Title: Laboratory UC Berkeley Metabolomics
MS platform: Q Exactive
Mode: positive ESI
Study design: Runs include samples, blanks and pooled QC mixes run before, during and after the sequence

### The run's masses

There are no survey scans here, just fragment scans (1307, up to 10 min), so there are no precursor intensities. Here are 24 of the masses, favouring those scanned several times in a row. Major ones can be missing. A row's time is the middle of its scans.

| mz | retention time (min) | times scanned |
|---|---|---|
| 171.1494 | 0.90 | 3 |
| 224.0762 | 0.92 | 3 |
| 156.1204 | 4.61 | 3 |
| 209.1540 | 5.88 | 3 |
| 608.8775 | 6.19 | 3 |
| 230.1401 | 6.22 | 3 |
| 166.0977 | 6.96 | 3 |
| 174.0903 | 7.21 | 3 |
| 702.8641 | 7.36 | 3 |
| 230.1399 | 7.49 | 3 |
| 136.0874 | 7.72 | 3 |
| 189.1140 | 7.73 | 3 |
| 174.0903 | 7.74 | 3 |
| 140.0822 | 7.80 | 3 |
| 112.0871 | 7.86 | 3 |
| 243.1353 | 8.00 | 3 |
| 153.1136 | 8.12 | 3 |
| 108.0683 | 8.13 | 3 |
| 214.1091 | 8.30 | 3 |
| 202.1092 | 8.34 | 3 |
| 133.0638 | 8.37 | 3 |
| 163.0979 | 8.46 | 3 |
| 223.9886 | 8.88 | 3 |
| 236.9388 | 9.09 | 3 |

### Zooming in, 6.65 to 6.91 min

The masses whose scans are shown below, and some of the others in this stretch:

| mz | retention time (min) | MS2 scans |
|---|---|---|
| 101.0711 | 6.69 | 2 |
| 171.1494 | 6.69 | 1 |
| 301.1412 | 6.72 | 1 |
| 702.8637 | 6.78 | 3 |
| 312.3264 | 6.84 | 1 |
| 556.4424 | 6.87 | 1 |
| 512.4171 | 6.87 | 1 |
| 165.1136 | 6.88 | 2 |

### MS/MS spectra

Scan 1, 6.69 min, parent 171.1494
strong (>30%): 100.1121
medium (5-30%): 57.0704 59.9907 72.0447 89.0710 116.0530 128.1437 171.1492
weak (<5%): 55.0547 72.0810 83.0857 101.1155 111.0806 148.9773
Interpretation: Peaks explained: 100.1121 C6H14N+, 89.0710 C3H9N2O+, 57.0704 C4H9+. Ion C9H19N2O+, likely [M+H]+ of C9H18N2O; structure open. (p = 0.96)

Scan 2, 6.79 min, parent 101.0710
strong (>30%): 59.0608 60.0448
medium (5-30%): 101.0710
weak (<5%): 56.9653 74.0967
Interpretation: Fragments: 60.0448 C2H6NO+, 59.0608 C2H7N2+. Composition C4H9N2O+; not identified further. (p = 1.00)

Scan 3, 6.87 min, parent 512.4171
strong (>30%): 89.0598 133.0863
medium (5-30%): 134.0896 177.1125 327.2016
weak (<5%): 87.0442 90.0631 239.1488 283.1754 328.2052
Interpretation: Assigned product ions: 327.2016 C14H31O8+, 177.1125 C8H17O4+, 133.0863 C6H13O3+, 89.0598 C4H9O2+. Ion C26H58NO8+, likely [M+NH4]+ of C26H54O8; structure open. (p = 0.96)

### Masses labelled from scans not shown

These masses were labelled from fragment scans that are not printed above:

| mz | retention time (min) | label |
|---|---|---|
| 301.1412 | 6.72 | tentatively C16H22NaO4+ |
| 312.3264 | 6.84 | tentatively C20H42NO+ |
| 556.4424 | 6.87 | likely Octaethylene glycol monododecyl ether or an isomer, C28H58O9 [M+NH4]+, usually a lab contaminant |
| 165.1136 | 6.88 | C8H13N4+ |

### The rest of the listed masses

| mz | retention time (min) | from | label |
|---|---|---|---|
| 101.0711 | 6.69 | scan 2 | C4H9N2O+ |
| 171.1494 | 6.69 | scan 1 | probably C9H18N2O [M+H]+ |
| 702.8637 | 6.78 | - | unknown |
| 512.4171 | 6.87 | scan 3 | probably C26H54O8 [M+NH4]+, in a PEG-type series, so probably a contaminant |